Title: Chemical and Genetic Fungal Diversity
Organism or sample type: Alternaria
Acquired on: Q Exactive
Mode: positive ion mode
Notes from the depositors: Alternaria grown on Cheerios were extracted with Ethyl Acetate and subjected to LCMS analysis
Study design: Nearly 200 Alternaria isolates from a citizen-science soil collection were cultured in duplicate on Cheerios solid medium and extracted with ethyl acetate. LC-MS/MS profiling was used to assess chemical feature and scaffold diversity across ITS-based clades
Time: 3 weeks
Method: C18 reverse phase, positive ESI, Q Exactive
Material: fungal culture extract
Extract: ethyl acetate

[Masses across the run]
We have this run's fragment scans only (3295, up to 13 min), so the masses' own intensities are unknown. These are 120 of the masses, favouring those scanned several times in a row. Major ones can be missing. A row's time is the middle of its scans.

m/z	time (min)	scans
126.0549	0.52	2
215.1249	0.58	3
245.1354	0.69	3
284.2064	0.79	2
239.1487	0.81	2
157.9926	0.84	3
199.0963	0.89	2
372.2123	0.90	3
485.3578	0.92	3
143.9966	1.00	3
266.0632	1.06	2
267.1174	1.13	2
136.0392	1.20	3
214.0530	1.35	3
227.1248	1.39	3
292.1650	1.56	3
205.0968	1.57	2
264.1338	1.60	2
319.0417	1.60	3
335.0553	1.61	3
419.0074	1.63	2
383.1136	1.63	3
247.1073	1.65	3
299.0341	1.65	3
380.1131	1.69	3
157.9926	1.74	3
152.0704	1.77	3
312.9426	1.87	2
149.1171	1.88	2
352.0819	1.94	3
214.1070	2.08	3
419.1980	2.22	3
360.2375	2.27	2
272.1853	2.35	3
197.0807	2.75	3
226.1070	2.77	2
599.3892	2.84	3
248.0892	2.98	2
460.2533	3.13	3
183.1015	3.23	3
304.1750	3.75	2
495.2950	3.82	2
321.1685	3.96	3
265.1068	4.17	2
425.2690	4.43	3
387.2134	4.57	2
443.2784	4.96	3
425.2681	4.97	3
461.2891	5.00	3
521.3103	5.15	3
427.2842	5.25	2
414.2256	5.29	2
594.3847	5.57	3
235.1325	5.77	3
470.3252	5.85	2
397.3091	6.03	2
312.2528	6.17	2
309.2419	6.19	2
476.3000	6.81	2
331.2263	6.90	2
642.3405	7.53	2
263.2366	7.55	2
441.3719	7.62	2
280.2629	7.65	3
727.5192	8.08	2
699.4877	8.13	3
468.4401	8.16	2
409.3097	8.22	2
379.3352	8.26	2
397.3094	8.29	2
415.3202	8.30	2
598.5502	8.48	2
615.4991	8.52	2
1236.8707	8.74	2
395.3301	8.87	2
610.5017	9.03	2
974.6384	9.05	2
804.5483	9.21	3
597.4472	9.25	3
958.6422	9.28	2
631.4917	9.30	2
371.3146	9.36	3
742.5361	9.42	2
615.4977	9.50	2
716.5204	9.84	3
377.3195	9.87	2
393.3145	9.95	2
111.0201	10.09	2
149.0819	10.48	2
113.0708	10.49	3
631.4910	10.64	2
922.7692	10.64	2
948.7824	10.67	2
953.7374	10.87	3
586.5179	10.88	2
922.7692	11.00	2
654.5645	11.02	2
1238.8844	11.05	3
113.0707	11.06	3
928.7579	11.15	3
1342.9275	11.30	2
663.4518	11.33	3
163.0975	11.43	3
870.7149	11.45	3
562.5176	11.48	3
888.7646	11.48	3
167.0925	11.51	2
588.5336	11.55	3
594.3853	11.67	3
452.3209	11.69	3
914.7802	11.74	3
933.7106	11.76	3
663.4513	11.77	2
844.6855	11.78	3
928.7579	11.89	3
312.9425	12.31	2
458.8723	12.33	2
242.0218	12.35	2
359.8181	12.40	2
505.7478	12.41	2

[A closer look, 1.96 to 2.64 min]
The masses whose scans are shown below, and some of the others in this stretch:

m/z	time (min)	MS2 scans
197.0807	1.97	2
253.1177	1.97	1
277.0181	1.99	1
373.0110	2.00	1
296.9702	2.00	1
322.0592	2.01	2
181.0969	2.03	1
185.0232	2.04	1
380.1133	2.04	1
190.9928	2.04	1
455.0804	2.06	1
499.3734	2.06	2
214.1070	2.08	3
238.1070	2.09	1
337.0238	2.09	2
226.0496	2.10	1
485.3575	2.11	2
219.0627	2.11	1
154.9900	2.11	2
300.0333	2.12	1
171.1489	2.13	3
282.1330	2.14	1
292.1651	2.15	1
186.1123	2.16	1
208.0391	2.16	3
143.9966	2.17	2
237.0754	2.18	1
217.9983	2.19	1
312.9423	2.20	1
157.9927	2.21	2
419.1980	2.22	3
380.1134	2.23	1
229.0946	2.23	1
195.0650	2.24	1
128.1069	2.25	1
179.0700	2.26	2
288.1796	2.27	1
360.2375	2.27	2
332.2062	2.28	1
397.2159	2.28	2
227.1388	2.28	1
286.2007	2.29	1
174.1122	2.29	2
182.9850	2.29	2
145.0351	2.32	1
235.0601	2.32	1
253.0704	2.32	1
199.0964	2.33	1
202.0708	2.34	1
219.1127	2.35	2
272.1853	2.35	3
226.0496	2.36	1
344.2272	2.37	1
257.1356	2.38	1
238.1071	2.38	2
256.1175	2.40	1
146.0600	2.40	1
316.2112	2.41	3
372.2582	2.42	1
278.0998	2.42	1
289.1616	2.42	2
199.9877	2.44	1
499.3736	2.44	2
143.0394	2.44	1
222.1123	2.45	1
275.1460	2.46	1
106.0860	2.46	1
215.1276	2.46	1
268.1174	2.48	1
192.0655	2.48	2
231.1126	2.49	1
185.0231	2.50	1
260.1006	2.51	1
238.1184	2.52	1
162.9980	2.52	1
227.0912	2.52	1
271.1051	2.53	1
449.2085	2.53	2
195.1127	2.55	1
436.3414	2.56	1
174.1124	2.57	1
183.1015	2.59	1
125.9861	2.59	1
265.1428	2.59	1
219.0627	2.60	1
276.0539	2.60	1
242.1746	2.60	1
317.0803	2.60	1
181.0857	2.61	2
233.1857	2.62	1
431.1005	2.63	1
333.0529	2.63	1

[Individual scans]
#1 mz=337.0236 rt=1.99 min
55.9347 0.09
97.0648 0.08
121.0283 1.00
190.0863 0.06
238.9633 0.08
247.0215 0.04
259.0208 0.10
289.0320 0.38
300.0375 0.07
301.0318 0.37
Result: Reads as iron adduct ion (FeC13H15NO6+). A better scan would help confirm this.

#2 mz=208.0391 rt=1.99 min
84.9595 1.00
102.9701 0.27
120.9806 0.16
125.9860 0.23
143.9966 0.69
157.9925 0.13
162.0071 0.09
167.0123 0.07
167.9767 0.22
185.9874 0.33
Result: Reads as calcium adduct ion (CaC7H10N3O2+).

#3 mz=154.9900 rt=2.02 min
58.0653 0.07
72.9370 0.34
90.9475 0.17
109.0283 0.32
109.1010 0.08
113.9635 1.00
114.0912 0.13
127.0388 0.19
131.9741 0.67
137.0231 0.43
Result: Reads as iron adduct ion (FeC4H7N2O+).

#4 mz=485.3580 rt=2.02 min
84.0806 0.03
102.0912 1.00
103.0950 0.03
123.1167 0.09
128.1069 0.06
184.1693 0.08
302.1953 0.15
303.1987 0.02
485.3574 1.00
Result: [M+H]+ of C26H48N2O6, probably CC1(C)CC(OC(=O)CCC(=O)OC2CC(C)(C)N(CCO)C(C)(C)C2)CC(C)(C)N1CCO. Likely class: Piperidines.
Structure candidates for C26H48N2O6 [M+H]+, most likely first:
CC1(C)CC(OC(=O)CCC(=O)OC2CC(C)(C)N(CCO)C(C)(C)C2)CC(C)(C)N1CCO: 0.72
CCON1C(C)(C)CC(OC(=O)CCC(=O)OC2CC(C)(C)N(OCC)C(C)(C)C2)CC1(C)C: 0.04
not listed: 0.24
Assigned peaks:
485.3574: precursor
302.1953: C15H28NO5+ (loss of C11H21NO)
184.1693: C11H22NO+
128.1069: C7H14NO+
123.1167: C9H15+
102.0912: C5H12NO+

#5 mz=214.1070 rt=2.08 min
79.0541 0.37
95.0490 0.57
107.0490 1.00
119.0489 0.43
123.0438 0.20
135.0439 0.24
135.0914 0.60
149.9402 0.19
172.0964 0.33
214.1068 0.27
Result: Ion formula C10H16NO4+; adduct and structure open.
Assigned peaks:
214.1068: precursor
172.0964: C8H14NO3+ (loss of C2H2O)
135.0439: C8H7O2+
123.0438: C7H7O2+ (loss of C3H9NO2)
119.0489: C8H7O+
107.0490: C7H7O+ (loss of C3H9NO3)
95.0490: C6H7O+ (loss of C4H9NO3)
79.0541: C6H7+ (loss of C4H9NO4)

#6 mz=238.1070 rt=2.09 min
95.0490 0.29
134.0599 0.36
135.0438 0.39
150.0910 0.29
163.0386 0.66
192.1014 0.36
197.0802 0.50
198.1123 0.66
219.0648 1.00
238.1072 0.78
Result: Ion formula C12H16NO4+; adduct and structure open.
Assigned peaks:
238.1072: precursor
197.0802: C10H13O4+ (loss of C2H3N)
192.1014: C11H14NO2+ (loss of CH2O2)
163.0386: C9H7O3+ (loss of C3H9NO)
150.0910: C9H12NO+ (loss of C3H4O3)
135.0438: C8H7O2+ (loss of C4H9NO2)
134.0599: C8H8NO+ (loss of C4H8O3)
95.0490: C6H7O+ (loss of C6H9NO3)

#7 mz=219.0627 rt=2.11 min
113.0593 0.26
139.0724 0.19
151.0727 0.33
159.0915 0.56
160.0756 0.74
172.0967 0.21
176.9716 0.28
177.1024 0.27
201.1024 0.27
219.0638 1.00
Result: Best ion formula, uncertain: C10H12NaO4+.

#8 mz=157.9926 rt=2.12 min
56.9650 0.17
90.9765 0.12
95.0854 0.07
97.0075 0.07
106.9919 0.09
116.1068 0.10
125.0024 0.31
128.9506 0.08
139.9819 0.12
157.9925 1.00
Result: Losses from the precursor: H2O to 139.9819.

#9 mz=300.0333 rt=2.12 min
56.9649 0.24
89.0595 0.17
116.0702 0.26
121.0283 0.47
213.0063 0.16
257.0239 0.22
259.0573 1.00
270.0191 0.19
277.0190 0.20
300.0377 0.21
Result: By mass alone: 116.0702 C5H10NO2+, 89.0595 C4H9O2+. Commonly read as 89.0595 (polyethylene glycol unit), though other structures fit.

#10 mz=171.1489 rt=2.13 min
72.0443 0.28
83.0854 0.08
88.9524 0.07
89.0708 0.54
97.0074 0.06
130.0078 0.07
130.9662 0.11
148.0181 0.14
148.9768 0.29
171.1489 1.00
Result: Tentatively 3-Cyclohexyl-1,1-dimethylurea, CN(C)C(=O)NC1CCCCC1 or a related isomer (C9H18N2O, [M+H]+).
Structure candidates for C9H18N2O [M+H]+, most likely first:
3-Cyclohexyl-1,1-dimethylurea, CN(C)C(=O)NC1CCCCC1: 0.48
not listed: 0.52
Assigned peaks:
171.1489: precursor
89.0708: C3H9N2O+ (loss of C6H10)
83.0854: C6H11+ (loss of C3H8N2O)
72.0443: C3H6NO+ (loss of C6H13N)

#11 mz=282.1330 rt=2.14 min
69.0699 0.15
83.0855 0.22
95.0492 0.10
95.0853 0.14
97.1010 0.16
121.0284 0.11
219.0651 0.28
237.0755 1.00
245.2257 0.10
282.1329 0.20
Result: Likely formula C14H16O5 ([M+NH4]+, ion C14H20NO5+).
Assigned peaks:
282.1329: precursor
237.0755: C12H13O5+ (loss of C2H7N)
219.0651: C12H11O4+
121.0284: C7H5O2+ (loss of C7H15NO3)
97.1010: C7H13+ (loss of C7H7NO5)
95.0853: C7H11+ (loss of C7H9NO5)
95.0492: C6H7O+ (loss of C8H13NO4)
83.0855: C6H11+ (loss of C8H9NO5)
69.0699: C5H9+

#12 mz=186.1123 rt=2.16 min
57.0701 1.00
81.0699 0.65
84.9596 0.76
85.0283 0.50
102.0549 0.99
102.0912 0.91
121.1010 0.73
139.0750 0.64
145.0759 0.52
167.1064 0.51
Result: Best ion formula, uncertain: C9H16NO3+.
Assigned peaks:
139.0750: C8H11O2+ (loss of CH5NO)
85.0283: C4H5O2+ (loss of C5H11NO)
81.0699: C6H9+ (loss of C3H7NO3)
57.0701: C4H9+ (loss of C5H7NO3)

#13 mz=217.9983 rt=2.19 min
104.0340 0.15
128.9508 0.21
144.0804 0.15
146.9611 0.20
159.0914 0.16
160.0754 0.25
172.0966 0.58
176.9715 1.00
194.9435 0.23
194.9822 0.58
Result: Reads as iron adduct ion (FeC5H10N2O4+).

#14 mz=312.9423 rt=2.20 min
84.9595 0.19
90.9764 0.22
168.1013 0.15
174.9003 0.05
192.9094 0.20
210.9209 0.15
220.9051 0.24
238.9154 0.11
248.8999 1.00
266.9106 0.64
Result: Likely inorganic or metal-containing ion.

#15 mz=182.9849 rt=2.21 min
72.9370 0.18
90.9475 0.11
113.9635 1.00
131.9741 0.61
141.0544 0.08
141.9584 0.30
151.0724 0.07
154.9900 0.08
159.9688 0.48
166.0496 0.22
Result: Likely inorganic or metal-containing ion.

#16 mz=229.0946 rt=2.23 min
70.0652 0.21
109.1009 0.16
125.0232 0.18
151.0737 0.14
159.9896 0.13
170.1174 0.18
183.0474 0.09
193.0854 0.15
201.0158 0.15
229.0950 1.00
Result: By mass alone: 109.1009 C8H13+, 70.0652 C4H8N+. Commonly read as 70.0652 (proline immonium), though other structures fit.

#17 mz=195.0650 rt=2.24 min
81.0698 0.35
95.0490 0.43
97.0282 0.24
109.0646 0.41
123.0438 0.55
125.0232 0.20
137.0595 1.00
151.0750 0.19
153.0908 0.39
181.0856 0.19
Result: Likely formula C10H10O4 ([M+H]+, ion C10H11O4+).
Assigned peaks:
151.0750: C9H11O2+ (loss of CO2)
137.0595: C8H9O2+ (loss of C2H2O2)
125.0232: C6H5O3+ (loss of C4H6O)
123.0438: C7H7O2+ (loss of C3H4O2)
109.0646: C7H9O+ (loss of C3H2O3)
97.0282: C5H5O2+ (loss of C5H6O2)
95.0490: C6H7O+ (loss of C4H4O3)
81.0698: C6H9+ (loss of C4H2O4)

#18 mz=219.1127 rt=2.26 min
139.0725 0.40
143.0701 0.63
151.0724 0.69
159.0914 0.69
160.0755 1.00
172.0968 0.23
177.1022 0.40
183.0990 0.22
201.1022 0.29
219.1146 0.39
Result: Likely formula C12H14N2O2 ([M+H]+, ion C12H15N2O2+).
Structure candidates for C12H14N2O2 [M+H]+, most likely first:
N-Acetylserotonin, CC(=O)NCCc1c[nH]c2ccc(O)cc12: 0.15
not listed: 0.85
Assigned peaks:
219.1146: precursor
201.1022: C12H13N2O+ (loss of H2O)
177.1022: C10H13N2O+ (loss of C2H2O)
160.0755: C10H10NO+ (loss of C2H5NO)
159.0914: C10H11N2+ (loss of C2H4O2)

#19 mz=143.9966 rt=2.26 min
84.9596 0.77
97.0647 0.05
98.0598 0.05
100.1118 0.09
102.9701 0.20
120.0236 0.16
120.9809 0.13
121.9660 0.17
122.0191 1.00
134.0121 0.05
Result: Unknown.

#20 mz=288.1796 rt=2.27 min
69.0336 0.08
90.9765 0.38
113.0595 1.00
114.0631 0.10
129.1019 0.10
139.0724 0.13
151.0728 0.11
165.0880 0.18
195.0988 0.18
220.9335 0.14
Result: Likely formula C14H22O5 ([M+NH4]+, ion C14H26NO5+). Much of the strong signal is not assigned to this ion.

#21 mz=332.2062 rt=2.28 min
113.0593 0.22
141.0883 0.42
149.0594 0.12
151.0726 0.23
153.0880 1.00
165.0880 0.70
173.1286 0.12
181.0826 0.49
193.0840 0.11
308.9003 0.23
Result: Best ion formula, uncertain: C16H30NO6+. A better scan would help confirm this. Much of the strong signal is not assigned to this ion.

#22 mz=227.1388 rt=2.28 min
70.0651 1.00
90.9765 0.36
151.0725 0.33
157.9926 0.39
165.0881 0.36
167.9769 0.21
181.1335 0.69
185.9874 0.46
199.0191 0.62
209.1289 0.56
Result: Ion formula C11H19N2O3+; adduct and structure open. Much of the strong signal is not assigned to this ion.

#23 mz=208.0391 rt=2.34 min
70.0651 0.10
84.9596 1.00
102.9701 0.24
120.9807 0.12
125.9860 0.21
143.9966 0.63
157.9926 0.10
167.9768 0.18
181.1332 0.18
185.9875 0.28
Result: Reads as calcium adduct ion (CaC7H10N3O2+).

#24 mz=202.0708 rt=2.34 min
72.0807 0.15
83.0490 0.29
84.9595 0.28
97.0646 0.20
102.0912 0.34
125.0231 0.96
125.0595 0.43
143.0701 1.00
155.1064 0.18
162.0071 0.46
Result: Best ion formula, uncertain: C8H12NO5+.
Assigned peaks:
143.0701: C7H11O3+ (loss of CHNO2)
125.0595: C7H9O2+ (loss of CH3NO3)
125.0231: C6H5O3+ (loss of C2H7NO2)
97.0646: C6H9O+ (loss of C2H3NO4)
83.0490: C5H7O+ (loss of C3H5NO4)

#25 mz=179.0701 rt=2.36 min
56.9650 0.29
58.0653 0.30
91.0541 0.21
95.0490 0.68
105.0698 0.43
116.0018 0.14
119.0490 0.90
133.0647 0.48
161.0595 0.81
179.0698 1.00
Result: Likely formula C10H10O3 ([M+H]+, ion C10H11O3+).
Assigned peaks:
179.0698: precursor
161.0595: C10H9O2+ (loss of H2O)
133.0647: C9H9O+ (loss of CH2O2)
119.0490: C8H7O+ (loss of C2H4O2)
105.0698: C8H9+ (loss of C2H2O3)
95.0490: C6H7O+ (loss of C4H4O2)
91.0541: C7H7+ (loss of C3H4O3)

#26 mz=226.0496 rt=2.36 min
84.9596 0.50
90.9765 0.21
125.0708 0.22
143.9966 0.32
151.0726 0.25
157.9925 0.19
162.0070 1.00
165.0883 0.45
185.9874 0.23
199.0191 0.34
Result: No annotation.

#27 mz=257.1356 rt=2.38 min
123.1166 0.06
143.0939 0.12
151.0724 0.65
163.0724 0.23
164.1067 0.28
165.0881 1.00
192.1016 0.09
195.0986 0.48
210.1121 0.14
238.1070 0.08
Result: By mass alone: 164.1067 C10H14NO+.

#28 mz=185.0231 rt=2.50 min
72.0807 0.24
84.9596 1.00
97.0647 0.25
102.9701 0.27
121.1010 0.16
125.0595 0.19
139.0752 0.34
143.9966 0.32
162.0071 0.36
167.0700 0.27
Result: Reads as calcium adduct ion (CaC5H9N2O3+). A better scan would help confirm this.

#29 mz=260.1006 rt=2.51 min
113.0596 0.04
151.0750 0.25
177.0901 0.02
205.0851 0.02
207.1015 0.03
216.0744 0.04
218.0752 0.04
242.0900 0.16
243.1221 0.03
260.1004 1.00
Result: Best ion formula, uncertain: C11H15N3NaO3+. This ion alone may not settle the call.
Assigned peaks:
260.1004: precursor
242.0900: C11H13N3NaO2+ (loss of H2O)
216.0744: C9H11N3NaO2+ (loss of C2H4O)
151.0750: C9H11O2+ (loss of C2H4N3NaO)
113.0596: C6H9O2+ (loss of C5H6N3NaO)

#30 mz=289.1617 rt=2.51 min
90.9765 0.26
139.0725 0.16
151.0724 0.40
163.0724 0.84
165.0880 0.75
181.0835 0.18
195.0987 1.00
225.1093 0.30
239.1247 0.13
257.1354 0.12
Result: Tentatively COCNc1nc(NCOC)nc(N(CO)COC)n1 or a related isomer (C10H20N6O4, [M+H]+). Likely class: Organooxygen compounds.
Structure candidates for C10H20N6O4 [M+H]+, most likely first:
COCNc1nc(NCOC)nc(N(CO)COC)n1: 0.33
COCN(CO)c1nc(N)nc(N(COC)COC)n1: 0.23
not listed: 0.44
Assigned peaks:
257.1354: C9H17N6O3+ (loss of CH4O)
239.1247: C9H15N6O2+
225.1093: C8H13N6O2+
195.0987: C7H11N6O+
181.0835: C8H11N3O2+•

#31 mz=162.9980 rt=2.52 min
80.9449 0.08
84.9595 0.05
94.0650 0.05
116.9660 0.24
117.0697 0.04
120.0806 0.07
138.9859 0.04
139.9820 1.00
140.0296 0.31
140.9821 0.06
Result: Likely inorganic or metal-containing ion. A better scan would help confirm this.

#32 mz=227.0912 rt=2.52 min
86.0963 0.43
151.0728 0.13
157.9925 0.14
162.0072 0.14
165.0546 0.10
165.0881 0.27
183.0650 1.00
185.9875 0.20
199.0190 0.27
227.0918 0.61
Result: Unassigned.

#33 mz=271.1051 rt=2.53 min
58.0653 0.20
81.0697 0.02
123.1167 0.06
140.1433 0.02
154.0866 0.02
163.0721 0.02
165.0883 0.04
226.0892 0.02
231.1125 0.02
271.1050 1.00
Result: By mass alone: 154.0866 C8H12NO2+, 123.1167 C9H15+, 81.0697 C6H9+, 58.0653 C3H8N+.

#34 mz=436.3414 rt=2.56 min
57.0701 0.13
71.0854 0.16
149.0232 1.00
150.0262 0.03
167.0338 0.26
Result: Likely formula C26H42O4 ([M+NH4]+, ion C26H46NO4+). Likely class: Benzene and substituted derivatives.
Structure candidates for C26H42O4 [M+NH4]+, most likely first:
Dinonyl phthalate, CCCCCCCCCOC(=O)c1ccccc1C(=O)OCCCCCCCCC: 0.11
Octyl decyl phthalate, CCCCCCCCCCOC(=O)c1ccccc1C(=O)OCCCCCCCC: 0.05
1-O-heptyl 2-O-undecyl benzene-1,2-dicarboxylate, CCCCCCCCCCCOC(=O)c1ccccc1C(=O)OCCCCCCC: 0.04
bis(2-ethylheptyl) benzene-1,2-dicarboxylate, CCCCCC(CC)COC(=O)c1ccccc1C(=O)OCC(CC)CCCCC: 0.03
not listed: 0.77
Assigned peaks:
167.0338: C8H7O4+
149.0232: C8H5O3+
71.0854: C5H11+
57.0701: C4H9+

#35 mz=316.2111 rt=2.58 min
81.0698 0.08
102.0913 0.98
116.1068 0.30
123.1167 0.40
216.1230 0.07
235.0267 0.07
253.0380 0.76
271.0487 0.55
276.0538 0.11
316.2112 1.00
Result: Tentatively COC(=O)CCC(=O)OCCN1C(C)(C)CC(O)CC1(C)C or a related isomer (C16H29NO5, [M+H]+).
Structure candidates for C16H29NO5 [M+H]+, most likely first:
COC(=O)CCC(=O)OCCN1C(C)(C)CC(O)CC1(C)C: 0.19
C=C(CC(=O)OC)OOCCN1C(C)(C)CC(O)CC1(C)C: 0.06
COC(=O)CCC(=O)OCCN1C(C)(C)CCC(O)C1(C)C: 0.05
COC(=O)CCC(=O)OC1CC(C)(C)N(CCO)C(C)(C)C1 (in silico): 0.03
not listed: 0.67
Assigned peaks:
316.2112: precursor
216.1230: C10H18NO4+ (loss of C6H12O)
123.1167: C9H15+ (loss of C7H15NO5)
116.1068: C6H14NO+
102.0913: C5H12NO+
81.0698: C6H9+

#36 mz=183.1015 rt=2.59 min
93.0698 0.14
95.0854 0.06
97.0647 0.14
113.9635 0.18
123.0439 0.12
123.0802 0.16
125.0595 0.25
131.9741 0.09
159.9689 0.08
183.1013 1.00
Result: Likely formula C10H14O3 ([M+H]+, ion C10H15O3+).
Assigned peaks:
183.1013: precursor
125.0595: C7H9O2+ (loss of C3H6O)
123.0802: C8H11O+ (loss of C2H4O2)
123.0439: C7H7O2+ (loss of C3H8O)
97.0647: C6H9O+ (loss of C4H6O2)
95.0854: C7H11+ (loss of C3H4O3)
93.0698: C7H9+ (loss of C3H6O3)

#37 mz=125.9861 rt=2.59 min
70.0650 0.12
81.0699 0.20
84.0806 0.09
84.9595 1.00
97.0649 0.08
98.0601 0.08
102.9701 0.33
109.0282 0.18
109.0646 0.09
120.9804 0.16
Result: Reads as calcium adduct ion (CaC3H4NO2+).

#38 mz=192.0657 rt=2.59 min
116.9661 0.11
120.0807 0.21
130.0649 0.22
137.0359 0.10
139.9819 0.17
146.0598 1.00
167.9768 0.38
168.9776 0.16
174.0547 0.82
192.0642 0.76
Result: Best ion formula, uncertain: C10H10NO3+.
Structure candidates for C10H9NO3 [M+H]+, most likely first:
(2-oxo-2,3-dihydro-1H-indol-3-yl)acetic acid, O=C(O)CC1C(O)=Nc2ccccc21: 0.13
not listed: 0.87
Assigned peaks:
192.0642: precursor
174.0547: C10H8NO2+ (loss of H2O)
146.0598: C9H8NO+ (loss of CH2O2)
130.0649: C9H8N+ (loss of CH2O3)
120.0807: C8H10N+ (loss of C2O3)

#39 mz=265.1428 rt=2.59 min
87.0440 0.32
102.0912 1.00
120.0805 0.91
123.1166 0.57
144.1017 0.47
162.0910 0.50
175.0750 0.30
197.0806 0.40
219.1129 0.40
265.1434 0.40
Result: Losses from the precursor: C5H8 to 197.0806. By mass alone: 144.1017 C7H14NO2+, 123.1166 C9H15+, 120.0805 C8H10N+, 102.0912 C5H12NO+, 87.0440 C4H7O2+. Commonly read as 120.0805 (phenylalanine immonium), though other structures fit.

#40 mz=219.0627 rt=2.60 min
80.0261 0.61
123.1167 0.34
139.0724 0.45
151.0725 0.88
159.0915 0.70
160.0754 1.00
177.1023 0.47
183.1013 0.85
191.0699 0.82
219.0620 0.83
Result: Unknown.

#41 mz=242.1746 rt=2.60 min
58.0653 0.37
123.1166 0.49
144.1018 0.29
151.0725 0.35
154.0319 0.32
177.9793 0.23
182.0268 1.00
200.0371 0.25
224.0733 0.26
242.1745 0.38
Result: Best ion formula, uncertain: C13H24NO3+. Much of the strong signal is not assigned to this ion.

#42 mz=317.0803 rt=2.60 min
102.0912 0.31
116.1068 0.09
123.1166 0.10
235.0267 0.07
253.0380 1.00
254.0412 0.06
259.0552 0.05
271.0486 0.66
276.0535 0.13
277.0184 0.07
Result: By mass alone: 123.1166 C9H15+, 116.1068 C6H14NO+, 102.0912 C5H12NO+.

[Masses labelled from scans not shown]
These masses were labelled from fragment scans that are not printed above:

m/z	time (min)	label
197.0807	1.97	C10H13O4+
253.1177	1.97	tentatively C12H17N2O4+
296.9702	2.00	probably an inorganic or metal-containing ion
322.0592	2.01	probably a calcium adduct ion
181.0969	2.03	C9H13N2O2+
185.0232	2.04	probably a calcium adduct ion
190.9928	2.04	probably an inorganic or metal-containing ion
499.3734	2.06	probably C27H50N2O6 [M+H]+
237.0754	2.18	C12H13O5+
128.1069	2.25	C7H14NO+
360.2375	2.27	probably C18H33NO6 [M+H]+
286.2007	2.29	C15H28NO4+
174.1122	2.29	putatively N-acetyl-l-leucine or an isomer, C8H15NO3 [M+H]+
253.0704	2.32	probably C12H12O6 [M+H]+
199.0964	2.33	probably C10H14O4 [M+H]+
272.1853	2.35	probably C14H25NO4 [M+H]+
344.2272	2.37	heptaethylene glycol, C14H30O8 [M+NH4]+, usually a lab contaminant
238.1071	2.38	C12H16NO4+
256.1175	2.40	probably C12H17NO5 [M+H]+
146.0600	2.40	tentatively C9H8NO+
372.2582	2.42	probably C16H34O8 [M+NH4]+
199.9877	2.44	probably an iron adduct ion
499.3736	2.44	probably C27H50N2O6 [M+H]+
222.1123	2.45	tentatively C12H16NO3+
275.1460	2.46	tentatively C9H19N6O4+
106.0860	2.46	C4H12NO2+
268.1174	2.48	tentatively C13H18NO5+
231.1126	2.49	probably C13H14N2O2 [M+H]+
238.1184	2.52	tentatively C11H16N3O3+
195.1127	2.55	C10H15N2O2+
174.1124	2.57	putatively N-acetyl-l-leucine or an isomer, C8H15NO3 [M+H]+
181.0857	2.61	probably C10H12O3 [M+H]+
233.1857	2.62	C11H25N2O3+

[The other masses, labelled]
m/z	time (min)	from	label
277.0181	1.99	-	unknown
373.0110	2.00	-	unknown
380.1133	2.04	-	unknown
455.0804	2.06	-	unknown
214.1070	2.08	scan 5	C10H16NO4+
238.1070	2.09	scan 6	C12H16NO4+
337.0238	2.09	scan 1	probably an iron adduct ion
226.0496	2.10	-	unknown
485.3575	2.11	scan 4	likely CC1(C)CC(OC(=O)CCC(=O)OC2CC(C)(C)N(CCO)C(C)(C)C2)CC(C)(C)N1CCO, C26H48N2O6 [M+H]+, usually a lab contaminant
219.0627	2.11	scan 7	tentatively C10H12NaO4+
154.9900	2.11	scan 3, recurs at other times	probably an iron adduct ion (perhaps background, or a peak's tail)
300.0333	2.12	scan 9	unknown
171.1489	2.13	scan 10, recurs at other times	tentatively 3-Cyclohexyl-1,1-dimethylurea or an isomer, C9H18N2O [M+H]+ (perhaps background, or a peak's tail)
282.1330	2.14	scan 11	probably C14H16O5 [M+NH4]+
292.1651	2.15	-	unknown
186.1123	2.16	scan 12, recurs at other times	tentatively C9H16NO3+ (perhaps background, or a peak's tail)
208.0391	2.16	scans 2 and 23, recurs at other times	probably a calcium adduct ion (perhaps background, or a peak's tail)
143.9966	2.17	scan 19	unknown
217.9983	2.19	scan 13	probably an iron adduct ion
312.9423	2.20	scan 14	probably an inorganic or metal-containing ion
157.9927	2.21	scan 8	unknown
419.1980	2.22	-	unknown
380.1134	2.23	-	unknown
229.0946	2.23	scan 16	unknown
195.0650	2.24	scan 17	probably C10H10O4 [M+H]+
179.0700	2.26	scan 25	probably C10H10O3 [M+H]+
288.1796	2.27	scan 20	probably C14H22O5 [M+NH4]+ (the spectrum may be mixed)
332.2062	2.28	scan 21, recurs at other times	tentatively C16H30NO6+ (the spectrum may be mixed) (perhaps background, or a peak's tail)
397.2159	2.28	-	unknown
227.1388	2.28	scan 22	probably C11H19N2O3+ (the spectrum may be mixed)
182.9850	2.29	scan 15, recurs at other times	probably an inorganic or metal-containing ion (perhaps background, or a peak's tail)
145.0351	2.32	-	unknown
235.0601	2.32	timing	probably [M+H-H2O]+ of the molecule that gives 253.0704 (C12H12O6)
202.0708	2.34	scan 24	tentatively C8H12NO5+
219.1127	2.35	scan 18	probably C12H14N2O2 [M+H]+
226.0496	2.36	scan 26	unknown
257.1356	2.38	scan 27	unknown
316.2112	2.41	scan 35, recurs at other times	tentatively COC(=O)CCC(=O)OCCN1C(C)(C)CC(O)CC1(C)C or an isomer, C16H29NO5 [M+H]+, usually a lab contaminant (perhaps background, or a peak's tail)
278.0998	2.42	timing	probably [M+Na]+ of the molecule that gives 256.1175 (C12H17NO5)
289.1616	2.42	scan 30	tentatively COCNc1nc(NCOC)nc(N(CO)COC)n1 or an isomer, C10H20N6O4 [M+H]+, usually a lab contaminant
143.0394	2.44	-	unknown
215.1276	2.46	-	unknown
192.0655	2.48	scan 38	tentatively C10H10NO3+
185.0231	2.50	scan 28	probably a calcium adduct ion
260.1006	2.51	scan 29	tentatively C11H15N3NaO3+
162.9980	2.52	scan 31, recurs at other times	probably an inorganic or metal-containing ion (perhaps background, or a peak's tail)
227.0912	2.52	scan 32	unknown
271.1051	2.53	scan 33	unknown
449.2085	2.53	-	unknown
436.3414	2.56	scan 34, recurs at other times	probably C26H42O4 [M+NH4]+ (perhaps background, or a peak's tail)
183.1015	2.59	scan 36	probably C10H14O3 [M+H]+
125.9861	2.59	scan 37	probably a calcium adduct ion
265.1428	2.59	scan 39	unknown
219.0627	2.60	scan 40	unknown
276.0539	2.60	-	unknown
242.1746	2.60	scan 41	tentatively C13H24NO3+ (the spectrum may be mixed)
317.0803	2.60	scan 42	unknown
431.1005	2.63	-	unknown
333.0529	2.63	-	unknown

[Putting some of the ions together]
- At 2.32 min, 2 masses probably come from one molecule, C12H12O6: 253.0704 [M+H]+ and 235.0601 [M+H-H2O]+.
- At 2.40 min, 2 masses probably come from one molecule, C12H17NO5: 256.1175 [M+H]+ and 278.0998 [M+Na]+.